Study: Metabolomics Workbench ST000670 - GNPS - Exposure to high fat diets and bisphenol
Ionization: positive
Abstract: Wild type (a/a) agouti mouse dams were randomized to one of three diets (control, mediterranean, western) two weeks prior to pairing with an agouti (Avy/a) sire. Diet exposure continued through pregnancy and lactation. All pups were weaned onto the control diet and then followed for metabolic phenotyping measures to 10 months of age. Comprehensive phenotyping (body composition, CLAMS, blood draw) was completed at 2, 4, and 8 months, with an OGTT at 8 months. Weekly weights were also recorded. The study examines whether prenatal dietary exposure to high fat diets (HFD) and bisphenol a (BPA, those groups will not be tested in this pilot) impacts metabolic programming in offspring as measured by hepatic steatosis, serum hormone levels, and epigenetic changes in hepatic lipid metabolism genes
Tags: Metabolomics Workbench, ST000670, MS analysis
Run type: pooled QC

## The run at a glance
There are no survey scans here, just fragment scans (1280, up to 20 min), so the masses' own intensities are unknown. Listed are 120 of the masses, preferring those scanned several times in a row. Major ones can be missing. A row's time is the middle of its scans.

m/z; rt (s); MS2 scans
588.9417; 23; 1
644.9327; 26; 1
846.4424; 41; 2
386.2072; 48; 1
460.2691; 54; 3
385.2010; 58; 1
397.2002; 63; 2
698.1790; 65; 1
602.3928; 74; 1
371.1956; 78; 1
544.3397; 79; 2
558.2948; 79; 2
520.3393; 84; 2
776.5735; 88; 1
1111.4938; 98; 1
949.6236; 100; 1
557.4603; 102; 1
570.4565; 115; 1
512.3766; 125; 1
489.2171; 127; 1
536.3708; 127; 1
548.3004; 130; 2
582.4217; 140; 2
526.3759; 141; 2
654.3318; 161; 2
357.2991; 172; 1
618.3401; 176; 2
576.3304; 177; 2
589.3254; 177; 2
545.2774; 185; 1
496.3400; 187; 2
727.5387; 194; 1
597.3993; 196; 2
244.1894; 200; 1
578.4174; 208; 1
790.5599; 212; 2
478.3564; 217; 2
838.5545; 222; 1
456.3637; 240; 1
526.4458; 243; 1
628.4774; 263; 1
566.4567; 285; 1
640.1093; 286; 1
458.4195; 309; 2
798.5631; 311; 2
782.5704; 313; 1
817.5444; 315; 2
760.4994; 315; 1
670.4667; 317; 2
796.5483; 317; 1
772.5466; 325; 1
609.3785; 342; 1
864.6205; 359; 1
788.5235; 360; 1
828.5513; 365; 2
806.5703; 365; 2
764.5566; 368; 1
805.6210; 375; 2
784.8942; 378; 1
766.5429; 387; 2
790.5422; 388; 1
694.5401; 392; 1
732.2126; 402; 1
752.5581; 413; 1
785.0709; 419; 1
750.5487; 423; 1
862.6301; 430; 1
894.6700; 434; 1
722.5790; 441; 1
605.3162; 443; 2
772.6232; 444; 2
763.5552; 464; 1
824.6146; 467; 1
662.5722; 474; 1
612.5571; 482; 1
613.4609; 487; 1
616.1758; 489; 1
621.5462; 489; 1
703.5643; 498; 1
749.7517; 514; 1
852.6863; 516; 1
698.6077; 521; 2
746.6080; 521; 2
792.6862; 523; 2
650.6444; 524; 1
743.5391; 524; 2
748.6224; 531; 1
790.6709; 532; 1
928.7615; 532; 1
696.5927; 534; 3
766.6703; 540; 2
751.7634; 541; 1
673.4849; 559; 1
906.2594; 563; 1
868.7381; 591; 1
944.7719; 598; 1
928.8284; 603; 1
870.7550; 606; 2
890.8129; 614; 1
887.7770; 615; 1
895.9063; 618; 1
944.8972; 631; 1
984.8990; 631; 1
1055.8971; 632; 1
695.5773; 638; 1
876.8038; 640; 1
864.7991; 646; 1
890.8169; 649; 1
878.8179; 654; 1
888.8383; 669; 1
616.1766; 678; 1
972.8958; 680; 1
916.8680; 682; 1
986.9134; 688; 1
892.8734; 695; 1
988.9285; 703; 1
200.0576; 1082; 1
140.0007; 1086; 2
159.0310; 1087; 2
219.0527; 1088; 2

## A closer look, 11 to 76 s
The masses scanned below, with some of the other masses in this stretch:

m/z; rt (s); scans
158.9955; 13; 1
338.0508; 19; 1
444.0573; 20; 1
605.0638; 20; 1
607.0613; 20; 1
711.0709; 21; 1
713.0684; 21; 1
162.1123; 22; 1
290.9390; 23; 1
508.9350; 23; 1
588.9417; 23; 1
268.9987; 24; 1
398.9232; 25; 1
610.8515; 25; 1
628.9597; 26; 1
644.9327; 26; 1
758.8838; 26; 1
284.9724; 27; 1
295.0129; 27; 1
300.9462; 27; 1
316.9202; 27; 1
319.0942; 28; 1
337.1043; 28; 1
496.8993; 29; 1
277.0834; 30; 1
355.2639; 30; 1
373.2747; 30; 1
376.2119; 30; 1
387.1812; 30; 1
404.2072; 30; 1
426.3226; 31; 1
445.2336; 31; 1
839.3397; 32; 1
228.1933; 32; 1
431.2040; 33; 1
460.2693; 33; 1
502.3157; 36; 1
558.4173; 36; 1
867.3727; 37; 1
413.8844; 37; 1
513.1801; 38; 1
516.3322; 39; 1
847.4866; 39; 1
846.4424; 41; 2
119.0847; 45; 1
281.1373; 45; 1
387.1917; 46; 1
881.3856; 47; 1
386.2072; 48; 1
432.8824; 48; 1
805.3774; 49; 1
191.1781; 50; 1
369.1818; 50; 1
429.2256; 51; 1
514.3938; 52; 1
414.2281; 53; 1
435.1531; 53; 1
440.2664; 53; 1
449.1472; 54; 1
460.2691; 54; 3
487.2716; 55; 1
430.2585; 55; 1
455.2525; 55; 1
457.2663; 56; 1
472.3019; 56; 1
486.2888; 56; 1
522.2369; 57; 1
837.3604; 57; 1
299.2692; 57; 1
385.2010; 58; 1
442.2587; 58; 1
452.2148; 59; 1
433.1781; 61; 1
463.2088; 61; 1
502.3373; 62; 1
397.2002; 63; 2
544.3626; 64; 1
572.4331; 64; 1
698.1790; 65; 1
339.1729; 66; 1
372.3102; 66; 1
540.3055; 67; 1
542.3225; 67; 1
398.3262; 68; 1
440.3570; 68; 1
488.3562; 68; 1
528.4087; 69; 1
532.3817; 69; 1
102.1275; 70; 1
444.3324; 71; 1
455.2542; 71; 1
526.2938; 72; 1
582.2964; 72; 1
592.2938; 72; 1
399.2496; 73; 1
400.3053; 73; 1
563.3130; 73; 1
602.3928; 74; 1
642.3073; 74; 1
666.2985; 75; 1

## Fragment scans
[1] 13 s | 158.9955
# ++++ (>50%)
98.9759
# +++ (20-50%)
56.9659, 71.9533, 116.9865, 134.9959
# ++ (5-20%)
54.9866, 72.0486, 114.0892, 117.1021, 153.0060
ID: Reads as inorganic or metal-containing ion. (p = 0.80)

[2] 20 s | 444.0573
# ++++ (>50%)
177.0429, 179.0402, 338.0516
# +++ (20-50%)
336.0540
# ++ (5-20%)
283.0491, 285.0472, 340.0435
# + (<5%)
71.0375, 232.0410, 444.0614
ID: Ranked ion formulas (unconfirmed): C17H18NO11S+ 0.27.

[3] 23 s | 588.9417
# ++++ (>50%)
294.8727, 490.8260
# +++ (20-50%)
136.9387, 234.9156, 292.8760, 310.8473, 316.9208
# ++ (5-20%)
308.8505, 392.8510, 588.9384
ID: Reads as inorganic or metal-containing ion. (p = 0.80)

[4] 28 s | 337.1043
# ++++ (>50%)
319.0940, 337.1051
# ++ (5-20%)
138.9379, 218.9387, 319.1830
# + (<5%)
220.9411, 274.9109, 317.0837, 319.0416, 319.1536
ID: Precursor loses H2O to 319.0940. Ranked ion formulas (unconfirmed): C15H17N2O7+ 0.21.

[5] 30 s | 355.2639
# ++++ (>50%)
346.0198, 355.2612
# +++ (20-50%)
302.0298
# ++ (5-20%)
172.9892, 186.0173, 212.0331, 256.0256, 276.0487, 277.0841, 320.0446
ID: Composition C24H35O2+; not identified further. This ion alone may not settle the call. Much of the strong signal is not assigned to this ion.

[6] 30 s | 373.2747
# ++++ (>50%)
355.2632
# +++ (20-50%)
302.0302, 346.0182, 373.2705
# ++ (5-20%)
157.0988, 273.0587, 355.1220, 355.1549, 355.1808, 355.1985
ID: Ion C24H37O3+, likely [M+H]+ of C24H36O3; structure open. (p = 0.79).
Peak formulas, by exact mass: m/z 373.2705 precursor; m/z 355.2632 C24H35O2+

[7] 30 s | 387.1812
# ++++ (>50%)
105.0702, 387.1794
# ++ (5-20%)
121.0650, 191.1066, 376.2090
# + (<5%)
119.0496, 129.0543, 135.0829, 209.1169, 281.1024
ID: Tentatively Cc1ccc(C2OC3COC(c4ccc(C)cc4)OC3C(C(O)CO)O2)cc1 (C22H26O6, [M+H]+). (p = 0.61).
Peak formulas, by exact mass: m/z 387.1794 precursor; m/z 281.1024 C14H17O6+; m/z 209.1169 C12H17O3+; m/z 191.1066 C12H15O2+; m/z 121.0650 C8H9O+; m/z 119.0496 C8H7O+; m/z 105.0702 C8H9+
Possible structures for C22H26O6 [M+H]+ (probability): Cc1ccc(C2OC3COC(c4ccc(C)cc4)OC3C(C(O)CO)O2)cc1 61%; Cc1ccccc1C1OC2COC(c3ccccc3C)OC2C(C(O)CO)O1 3%; other 36%

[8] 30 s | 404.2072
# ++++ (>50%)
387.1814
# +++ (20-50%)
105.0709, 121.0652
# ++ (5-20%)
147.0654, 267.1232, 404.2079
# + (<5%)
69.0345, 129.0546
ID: Comes out with scan 7, and together they fit one molecule, C22H26O6, as [M+H]+ there and [M+NH4]+ here. That would make the ion C22H30NO6+.
Peak formulas, by exact mass: m/z 404.2079 precursor; m/z 387.1814 C22H27O6+; m/z 267.1232 C14H19O5+; m/z 147.0654 C6H11O4+; m/z 129.0546 C6H9O3+; m/z 121.0652 C8H9O+; m/z 105.0709 C8H9+
Possible structures for C22H26O6 [M+NH4]+ (probability): Cc1ccc(C2OC3COC(c4ccc(C)cc4)OC3C(C(O)CO)O2)cc1 47%; Cc1cccc(C2OC3COC(c4cccc(C)c4)OC3C(C(O)CO)O2)c1 6%; Cc1ccccc1C1OC2COC(c3ccccc3C)OC2C(C(O)CO)O1 5%; Cc1ccc(C2OCC(C3OC(c4ccc(C)cc4)OC3C(O)CO)O2)cc1 4%; other 38%

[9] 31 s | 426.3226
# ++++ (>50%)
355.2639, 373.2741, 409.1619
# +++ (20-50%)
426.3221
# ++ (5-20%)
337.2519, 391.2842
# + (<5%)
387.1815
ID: Tentatively cholic acid, CC(CCC(=O)O)C1CCC2C3C(O)CC4CC(O)CCC4(C)C3CC(O)C12C (C24H40O5, [M+NH4]+). (p = 0.62).
Peak formulas, by exact mass: m/z 426.3221 precursor; m/z 391.2842 C24H39O4+; m/z 373.2741 C24H37O3+; m/z 355.2639 C24H35O2+; m/z 337.2519 C24H33O+
Possible structures for C24H40O5 [M+NH4]+ (probability): cholic acid, CC(CCC(=O)O)C1CCC2C3C(O)CC4CC(O)CCC4(C)C3CC(O)C12C 62%; avicholic acid, CC(CCC(=O)O)C1C(O)CC2C3C(O)CC4CC(O)CCC4(C)C3CCC21C 4%; other 34%

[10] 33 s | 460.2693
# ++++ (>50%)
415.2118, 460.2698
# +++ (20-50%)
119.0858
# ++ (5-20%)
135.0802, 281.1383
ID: Tentative composition C26H38NO6+. (p = 0.59).
Peak formulas, by exact mass: m/z 460.2698 precursor; m/z 415.2118 C24H31O6+; m/z 281.1383 C15H21O5+; m/z 135.0802 C9H11O+; m/z 119.0858 C9H11+

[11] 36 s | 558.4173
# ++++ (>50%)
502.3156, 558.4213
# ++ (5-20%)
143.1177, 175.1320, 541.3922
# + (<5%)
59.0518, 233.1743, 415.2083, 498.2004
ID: Tentative composition C27H60NO10+. Much of the strong signal is not assigned to this ion.

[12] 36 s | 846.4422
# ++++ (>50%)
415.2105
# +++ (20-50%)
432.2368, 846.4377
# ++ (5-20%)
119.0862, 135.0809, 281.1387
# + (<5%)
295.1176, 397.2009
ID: Fragments with one fitting formula: 135.0809 C9H11O+, 119.0862 C9H11+.

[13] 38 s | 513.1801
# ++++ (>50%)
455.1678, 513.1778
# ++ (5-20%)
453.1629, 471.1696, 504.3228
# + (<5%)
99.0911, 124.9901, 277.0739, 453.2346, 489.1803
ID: Precursor loses C2H2O to 471.1696. Fragments with one fitting formula: 99.0911 C5H11N2+.

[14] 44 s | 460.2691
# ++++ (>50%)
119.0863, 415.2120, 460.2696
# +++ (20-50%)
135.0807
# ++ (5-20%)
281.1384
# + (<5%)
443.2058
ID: Tentative composition C26H38NO6+. (p = 0.59).
Peak formulas, by exact mass: m/z 460.2696 precursor; m/z 415.2120 C24H31O6+; m/z 281.1384 C15H21O5+; m/z 135.0807 C9H11O+; m/z 119.0863 C9H11+

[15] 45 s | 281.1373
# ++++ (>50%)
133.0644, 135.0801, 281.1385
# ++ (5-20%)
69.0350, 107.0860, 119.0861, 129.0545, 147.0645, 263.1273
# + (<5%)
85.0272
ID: Composition C15H21O5+; not identified further. (p = 0.99).
Peak formulas, by exact mass: m/z 281.1385 precursor; m/z 263.1273 C15H19O4+; m/z 147.0645 C6H11O4+; m/z 135.0801 C9H11O+; m/z 133.0644 C9H9O+; m/z 129.0545 C6H9O3+; m/z 119.0861 C9H11+; m/z 107.0860 C8H11+

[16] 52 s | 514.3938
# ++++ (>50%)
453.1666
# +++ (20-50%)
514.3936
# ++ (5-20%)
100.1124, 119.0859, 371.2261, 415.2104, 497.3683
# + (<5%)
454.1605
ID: Fragments with one fitting formula: 119.0859 C9H11+, 100.1124 C6H14N+.

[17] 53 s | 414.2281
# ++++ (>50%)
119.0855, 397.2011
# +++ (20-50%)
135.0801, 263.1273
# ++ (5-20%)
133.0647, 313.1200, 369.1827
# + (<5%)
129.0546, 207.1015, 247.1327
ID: Composition C24H32NO5+; not identified further. (p = 0.99).
Peak formulas, by exact mass: m/z 397.2011 C24H29O5+; m/z 263.1273 C15H19O4+; m/z 247.1327 C15H19O3+; m/z 135.0801 C9H11O+; m/z 133.0647 C9H9O+; m/z 129.0546 C6H9O3+; m/z 119.0855 C9H11+

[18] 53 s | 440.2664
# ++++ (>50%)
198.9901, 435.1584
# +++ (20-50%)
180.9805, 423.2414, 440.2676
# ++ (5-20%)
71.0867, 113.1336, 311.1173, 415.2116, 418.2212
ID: Precursor loses NH3 to 423.2414. Fragments with one fitting formula: 113.1336 C8H17+.

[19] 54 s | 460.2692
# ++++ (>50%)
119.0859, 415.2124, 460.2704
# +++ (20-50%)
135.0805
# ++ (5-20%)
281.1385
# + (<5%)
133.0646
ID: Tentative composition C26H38NO6+. (p = 0.59).
Peak formulas, by exact mass: m/z 460.2704 precursor; m/z 415.2124 C24H31O6+; m/z 281.1385 C15H21O5+; m/z 135.0805 C9H11O+; m/z 133.0646 C9H9O+; m/z 119.0859 C9H11+

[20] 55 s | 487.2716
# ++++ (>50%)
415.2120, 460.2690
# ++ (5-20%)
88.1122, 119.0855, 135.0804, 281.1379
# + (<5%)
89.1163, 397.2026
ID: Fragments with one fitting formula: 119.0855 C9H11+, 88.1122 C5H14N+.

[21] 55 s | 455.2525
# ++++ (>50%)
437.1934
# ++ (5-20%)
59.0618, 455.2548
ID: Tentative composition C26H35N2O5+. This ion alone may not settle the call. Much of the strong signal is not assigned to this ion.

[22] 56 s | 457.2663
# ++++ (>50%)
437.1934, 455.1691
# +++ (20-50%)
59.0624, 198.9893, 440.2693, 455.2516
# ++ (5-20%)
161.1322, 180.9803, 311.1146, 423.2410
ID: Fragments with one fitting formula: 161.1322 C12H17+.

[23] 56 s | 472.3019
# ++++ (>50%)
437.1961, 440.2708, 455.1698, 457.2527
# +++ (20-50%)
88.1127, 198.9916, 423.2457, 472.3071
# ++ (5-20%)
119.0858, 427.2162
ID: Fragments with one fitting formula: 119.0858 C9H11+, 88.1127 C5H14N+.

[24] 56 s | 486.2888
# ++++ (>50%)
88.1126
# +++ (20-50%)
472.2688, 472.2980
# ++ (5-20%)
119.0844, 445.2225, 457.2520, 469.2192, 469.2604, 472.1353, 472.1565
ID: Precursor loses NH3 to 469.2604. Fragments with one fitting formula: 88.1126 C5H14N+.

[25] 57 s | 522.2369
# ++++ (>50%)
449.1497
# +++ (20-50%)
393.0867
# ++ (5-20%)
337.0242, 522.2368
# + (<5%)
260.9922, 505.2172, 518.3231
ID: Ranked ion formulas (unconfirmed): C23H40NO10S+ 0.18.

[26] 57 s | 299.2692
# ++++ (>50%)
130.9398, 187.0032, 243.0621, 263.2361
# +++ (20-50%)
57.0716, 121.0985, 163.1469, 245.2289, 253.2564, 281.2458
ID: No confident match or formula.

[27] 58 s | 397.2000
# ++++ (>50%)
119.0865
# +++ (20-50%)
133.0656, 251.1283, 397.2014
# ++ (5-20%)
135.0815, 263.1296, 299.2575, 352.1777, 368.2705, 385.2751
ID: Fragments with one fitting formula: 135.0815 C9H11O+, 119.0865 C9H11+.

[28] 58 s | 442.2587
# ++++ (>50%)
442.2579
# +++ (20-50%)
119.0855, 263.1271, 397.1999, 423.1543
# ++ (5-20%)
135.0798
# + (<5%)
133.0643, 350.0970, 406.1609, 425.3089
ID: Precursor loses C2H7N to 397.1999. Fragments with one fitting formula: 119.0855 C9H11+.

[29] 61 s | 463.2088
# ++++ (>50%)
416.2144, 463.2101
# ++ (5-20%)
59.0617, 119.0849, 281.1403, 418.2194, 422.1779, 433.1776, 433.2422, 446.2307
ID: Fragments with one fitting formula: 119.0849 C9H11+.

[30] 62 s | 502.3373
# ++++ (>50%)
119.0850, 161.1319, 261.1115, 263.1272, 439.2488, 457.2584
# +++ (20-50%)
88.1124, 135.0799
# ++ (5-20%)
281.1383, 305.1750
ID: Fragments with one fitting formula: 161.1319 C12H17+, 119.0850 C9H11+, 88.1124 C5H14N+.

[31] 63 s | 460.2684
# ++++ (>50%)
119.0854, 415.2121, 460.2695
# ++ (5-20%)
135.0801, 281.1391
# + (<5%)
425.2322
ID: Tentative composition C26H38NO6+. (p = 0.59).
Peak formulas, by exact mass: m/z 460.2695 precursor; m/z 425.2322 C26H33O5+; m/z 415.2121 C24H31O6+; m/z 281.1391 C15H21O5+; m/z 135.0801 C9H11O+; m/z 119.0854 C9H11+

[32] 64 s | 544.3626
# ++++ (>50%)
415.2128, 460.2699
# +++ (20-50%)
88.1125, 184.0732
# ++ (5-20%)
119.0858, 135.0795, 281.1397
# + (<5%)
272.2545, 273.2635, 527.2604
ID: Fragments with one fitting formula: 119.0858 C9H11+, 88.1125 C5H14N+. Ranked ion formulas (unconfirmed): C32H50NO6+ 0.43.

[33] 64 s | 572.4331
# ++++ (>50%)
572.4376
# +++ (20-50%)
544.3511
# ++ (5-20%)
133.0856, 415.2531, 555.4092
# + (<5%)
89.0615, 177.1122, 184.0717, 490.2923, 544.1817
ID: Tentative composition C28H62NO10+. This scan alone may not settle the call. (p = 0.70).
Peak formulas, by exact mass: m/z 572.4376 precursor; m/z 555.4092 C28H59O10+; m/z 415.2531 C18H39O10+; m/z 177.1122 C8H17O4+; m/z 133.0856 C6H13O3+
Possible structures for C28H58O10 [M+NH4]+ (probability): CCCCCCCCCCOCCOCCOCCOCCOCCOCCOCCOCCOCCO 32%; other 68%

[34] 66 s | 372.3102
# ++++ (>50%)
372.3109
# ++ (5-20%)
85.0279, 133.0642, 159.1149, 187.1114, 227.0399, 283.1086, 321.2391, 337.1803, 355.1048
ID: Tentative composition C21H42NO4+. This scan alone may not settle the call.

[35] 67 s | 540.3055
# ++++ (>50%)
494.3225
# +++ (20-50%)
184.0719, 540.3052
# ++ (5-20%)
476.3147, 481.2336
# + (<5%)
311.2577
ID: Tentative composition C26H48NNaO7P+. This scan alone may not settle the call.

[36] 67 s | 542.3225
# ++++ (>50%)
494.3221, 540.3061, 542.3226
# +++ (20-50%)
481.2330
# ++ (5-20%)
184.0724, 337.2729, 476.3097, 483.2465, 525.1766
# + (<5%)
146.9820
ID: Tentative composition C26H50NNaO7P+.

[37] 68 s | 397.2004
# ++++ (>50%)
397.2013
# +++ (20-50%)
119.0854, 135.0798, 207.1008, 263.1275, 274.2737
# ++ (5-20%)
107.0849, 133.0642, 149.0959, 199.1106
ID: Tentative composition C24H29O5+. (p = 0.58).
Peak formulas, by exact mass: m/z 397.2013 precursor; m/z 263.1275 C15H19O4+; m/z 207.1008 C12H15O3+; m/z 149.0959 C10H13O+; m/z 135.0798 C9H11O+; m/z 133.0642 C9H9O+; m/z 119.0854 C9H11+; m/z 107.0849 C8H11+
Possible structures for C24H30O6 [M+H-H2O]+ (probability): Dimethyldibenzylidene sorbitol, Cc1ccc(C2OC3COC(c4ccc(C)c(C)c4)OC3C(C(O)CO)O2)cc1C 10%; Cc1cc(C)cc(C2OC3COC(c4cc(C)cc(C)c4)OC3C(C(O)CO)O2)c1 3%; other 87%

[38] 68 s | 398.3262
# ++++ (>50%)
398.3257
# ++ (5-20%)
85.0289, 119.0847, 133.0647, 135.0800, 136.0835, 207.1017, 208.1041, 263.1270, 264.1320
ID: acylcarnitine; CAR 16:1; C23H43NO4; [M+H]+.
Peak formulas, by exact mass: m/z 398.3257 precursor; m/z 207.1017 C12H15O3+; m/z 135.0800 C9H11O+; m/z 133.0647 C9H9O+; m/z 119.0847 C9H11+; m/z 85.0289 C4H5O2+

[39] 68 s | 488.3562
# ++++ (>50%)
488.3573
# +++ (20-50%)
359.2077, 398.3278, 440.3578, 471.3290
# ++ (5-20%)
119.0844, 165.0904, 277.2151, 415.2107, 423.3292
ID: Tentative composition C26H50NO7+. This scan alone may not settle the call. (p = 0.79).
Peak formulas, by exact mass: m/z 488.3573 precursor; m/z 471.3290 C26H47O7+; m/z 423.3292 C22H47O7+; m/z 398.3278 C23H44NO4+; m/z 359.2077 C18H31O7+; m/z 165.0904 C10H13O2+

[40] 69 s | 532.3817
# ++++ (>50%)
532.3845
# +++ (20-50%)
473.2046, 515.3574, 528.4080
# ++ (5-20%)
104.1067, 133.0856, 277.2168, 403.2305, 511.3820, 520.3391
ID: Precursor loses NH3 to 515.3574. Fragments with one fitting formula: 104.1067 C5H14NO+. Possible markers: 104.1067 (choline).

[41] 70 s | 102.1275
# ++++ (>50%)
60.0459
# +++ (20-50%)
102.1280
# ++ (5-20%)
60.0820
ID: Tentative composition C6H16N+.

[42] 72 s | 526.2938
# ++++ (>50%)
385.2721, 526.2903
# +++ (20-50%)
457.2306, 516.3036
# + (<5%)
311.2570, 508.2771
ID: Fragments are those of a lysophosphatidylethanolamine. Mass fits LPE 22:6, C27H44NO7P, as [M+H]+. The chain is known only by its carbons and double bonds.

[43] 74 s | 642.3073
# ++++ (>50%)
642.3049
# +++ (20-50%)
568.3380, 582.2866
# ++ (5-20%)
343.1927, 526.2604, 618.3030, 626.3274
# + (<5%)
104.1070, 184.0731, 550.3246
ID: Precursor loses C2H4O2 to 582.2866. Fragments with one fitting formula: 104.1070 C5H14NO+.

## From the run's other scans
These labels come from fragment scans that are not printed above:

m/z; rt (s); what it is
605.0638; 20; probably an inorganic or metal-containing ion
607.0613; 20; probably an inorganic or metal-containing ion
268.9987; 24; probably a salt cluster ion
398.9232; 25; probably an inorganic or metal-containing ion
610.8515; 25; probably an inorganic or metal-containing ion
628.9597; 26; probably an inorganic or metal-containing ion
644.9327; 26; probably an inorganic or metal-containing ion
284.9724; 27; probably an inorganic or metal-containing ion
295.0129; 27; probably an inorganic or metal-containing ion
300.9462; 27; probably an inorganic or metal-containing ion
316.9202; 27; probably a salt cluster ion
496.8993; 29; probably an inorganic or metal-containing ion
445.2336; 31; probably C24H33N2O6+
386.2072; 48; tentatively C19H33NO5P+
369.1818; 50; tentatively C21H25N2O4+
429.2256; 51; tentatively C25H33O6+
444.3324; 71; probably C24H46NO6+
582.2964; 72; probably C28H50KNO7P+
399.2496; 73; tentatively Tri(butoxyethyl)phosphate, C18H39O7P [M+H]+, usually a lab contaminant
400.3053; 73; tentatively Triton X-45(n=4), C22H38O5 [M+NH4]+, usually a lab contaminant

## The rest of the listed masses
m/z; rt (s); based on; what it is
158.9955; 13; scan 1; probably an inorganic or metal-containing ion
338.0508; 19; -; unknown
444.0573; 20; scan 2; unknown
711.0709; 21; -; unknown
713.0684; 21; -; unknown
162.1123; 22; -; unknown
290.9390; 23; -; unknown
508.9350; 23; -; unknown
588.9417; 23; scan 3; probably an inorganic or metal-containing ion
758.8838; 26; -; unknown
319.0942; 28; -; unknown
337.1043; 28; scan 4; unknown
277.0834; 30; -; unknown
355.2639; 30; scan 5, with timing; probably [M+H-H2O]+ of the molecule that gives 373.2747 (C24H36O3)
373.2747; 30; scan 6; probably C24H36O3 [M+H]+
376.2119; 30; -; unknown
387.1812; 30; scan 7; tentatively Cc1ccc(C2OC3COC(c4ccc(C)cc4)OC3C(C(O)CO)O2)cc1, C22H26O6 [M+H]+
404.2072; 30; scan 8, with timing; probably [M+NH4]+ of the molecule that gives 387.1812 (C22H26O6)
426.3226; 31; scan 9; tentatively cholic acid, C24H40O5 [M+NH4]+
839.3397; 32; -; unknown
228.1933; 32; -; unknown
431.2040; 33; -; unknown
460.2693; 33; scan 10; tentatively C26H38NO6+
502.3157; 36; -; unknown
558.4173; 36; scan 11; tentatively C27H60NO10+ (the spectrum may be mixed)
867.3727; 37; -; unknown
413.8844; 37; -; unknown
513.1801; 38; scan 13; unknown
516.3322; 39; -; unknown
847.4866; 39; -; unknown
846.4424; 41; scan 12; unknown
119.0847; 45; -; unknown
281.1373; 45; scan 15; C15H21O5+
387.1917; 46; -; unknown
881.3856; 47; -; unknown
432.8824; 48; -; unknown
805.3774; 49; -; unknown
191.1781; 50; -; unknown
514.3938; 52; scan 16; unknown
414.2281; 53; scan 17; C24H32NO5+
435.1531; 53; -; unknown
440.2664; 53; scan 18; unknown
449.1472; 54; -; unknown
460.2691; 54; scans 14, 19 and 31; tentatively C26H38NO6+
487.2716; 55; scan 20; unknown
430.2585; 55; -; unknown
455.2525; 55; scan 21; tentatively C26H35N2O5+ (the spectrum may be mixed)
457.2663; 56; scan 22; unknown
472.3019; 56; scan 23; unknown
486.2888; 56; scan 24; unknown
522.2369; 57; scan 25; unknown
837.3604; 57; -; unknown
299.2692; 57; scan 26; unknown
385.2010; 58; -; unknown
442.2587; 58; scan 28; unknown
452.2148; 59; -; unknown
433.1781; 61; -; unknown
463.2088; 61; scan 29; unknown
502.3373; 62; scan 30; unknown
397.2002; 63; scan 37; tentatively C24H29O5+
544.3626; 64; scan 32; unknown
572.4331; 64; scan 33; tentatively C28H62NO10+
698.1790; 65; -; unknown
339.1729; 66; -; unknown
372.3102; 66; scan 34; tentatively C21H42NO4+
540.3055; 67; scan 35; tentatively C26H48NNaO7P+
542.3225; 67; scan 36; tentatively C26H50NNaO7P+
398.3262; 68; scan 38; CAR 16:1, C23H43NO4 [M+H]+
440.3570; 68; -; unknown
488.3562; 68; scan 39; tentatively C26H50NO7+
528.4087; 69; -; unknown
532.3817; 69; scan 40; unknown
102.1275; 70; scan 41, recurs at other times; tentatively C6H16N+ (perhaps background, or a peak's tail)
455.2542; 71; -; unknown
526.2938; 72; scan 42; LPE 22:6, C27H44NO7P [M+H]+
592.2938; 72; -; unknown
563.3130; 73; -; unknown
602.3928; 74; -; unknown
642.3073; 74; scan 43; unknown
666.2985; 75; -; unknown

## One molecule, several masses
- At 30 s, 2 masses probably come from one molecule, C24H36O3: 373.2747 [M+H]+ and 355.2639 [M+H-H2O]+.
- At 30 s, 2 masses probably come from one molecule, tentatively Cc1ccc(C2OC3COC(c4ccc(C)cc4)OC3C(C(O)CO)O2)cc1 (C22H26O6): 387.1812 [M+H]+ and 404.2072 [M+NH4]+.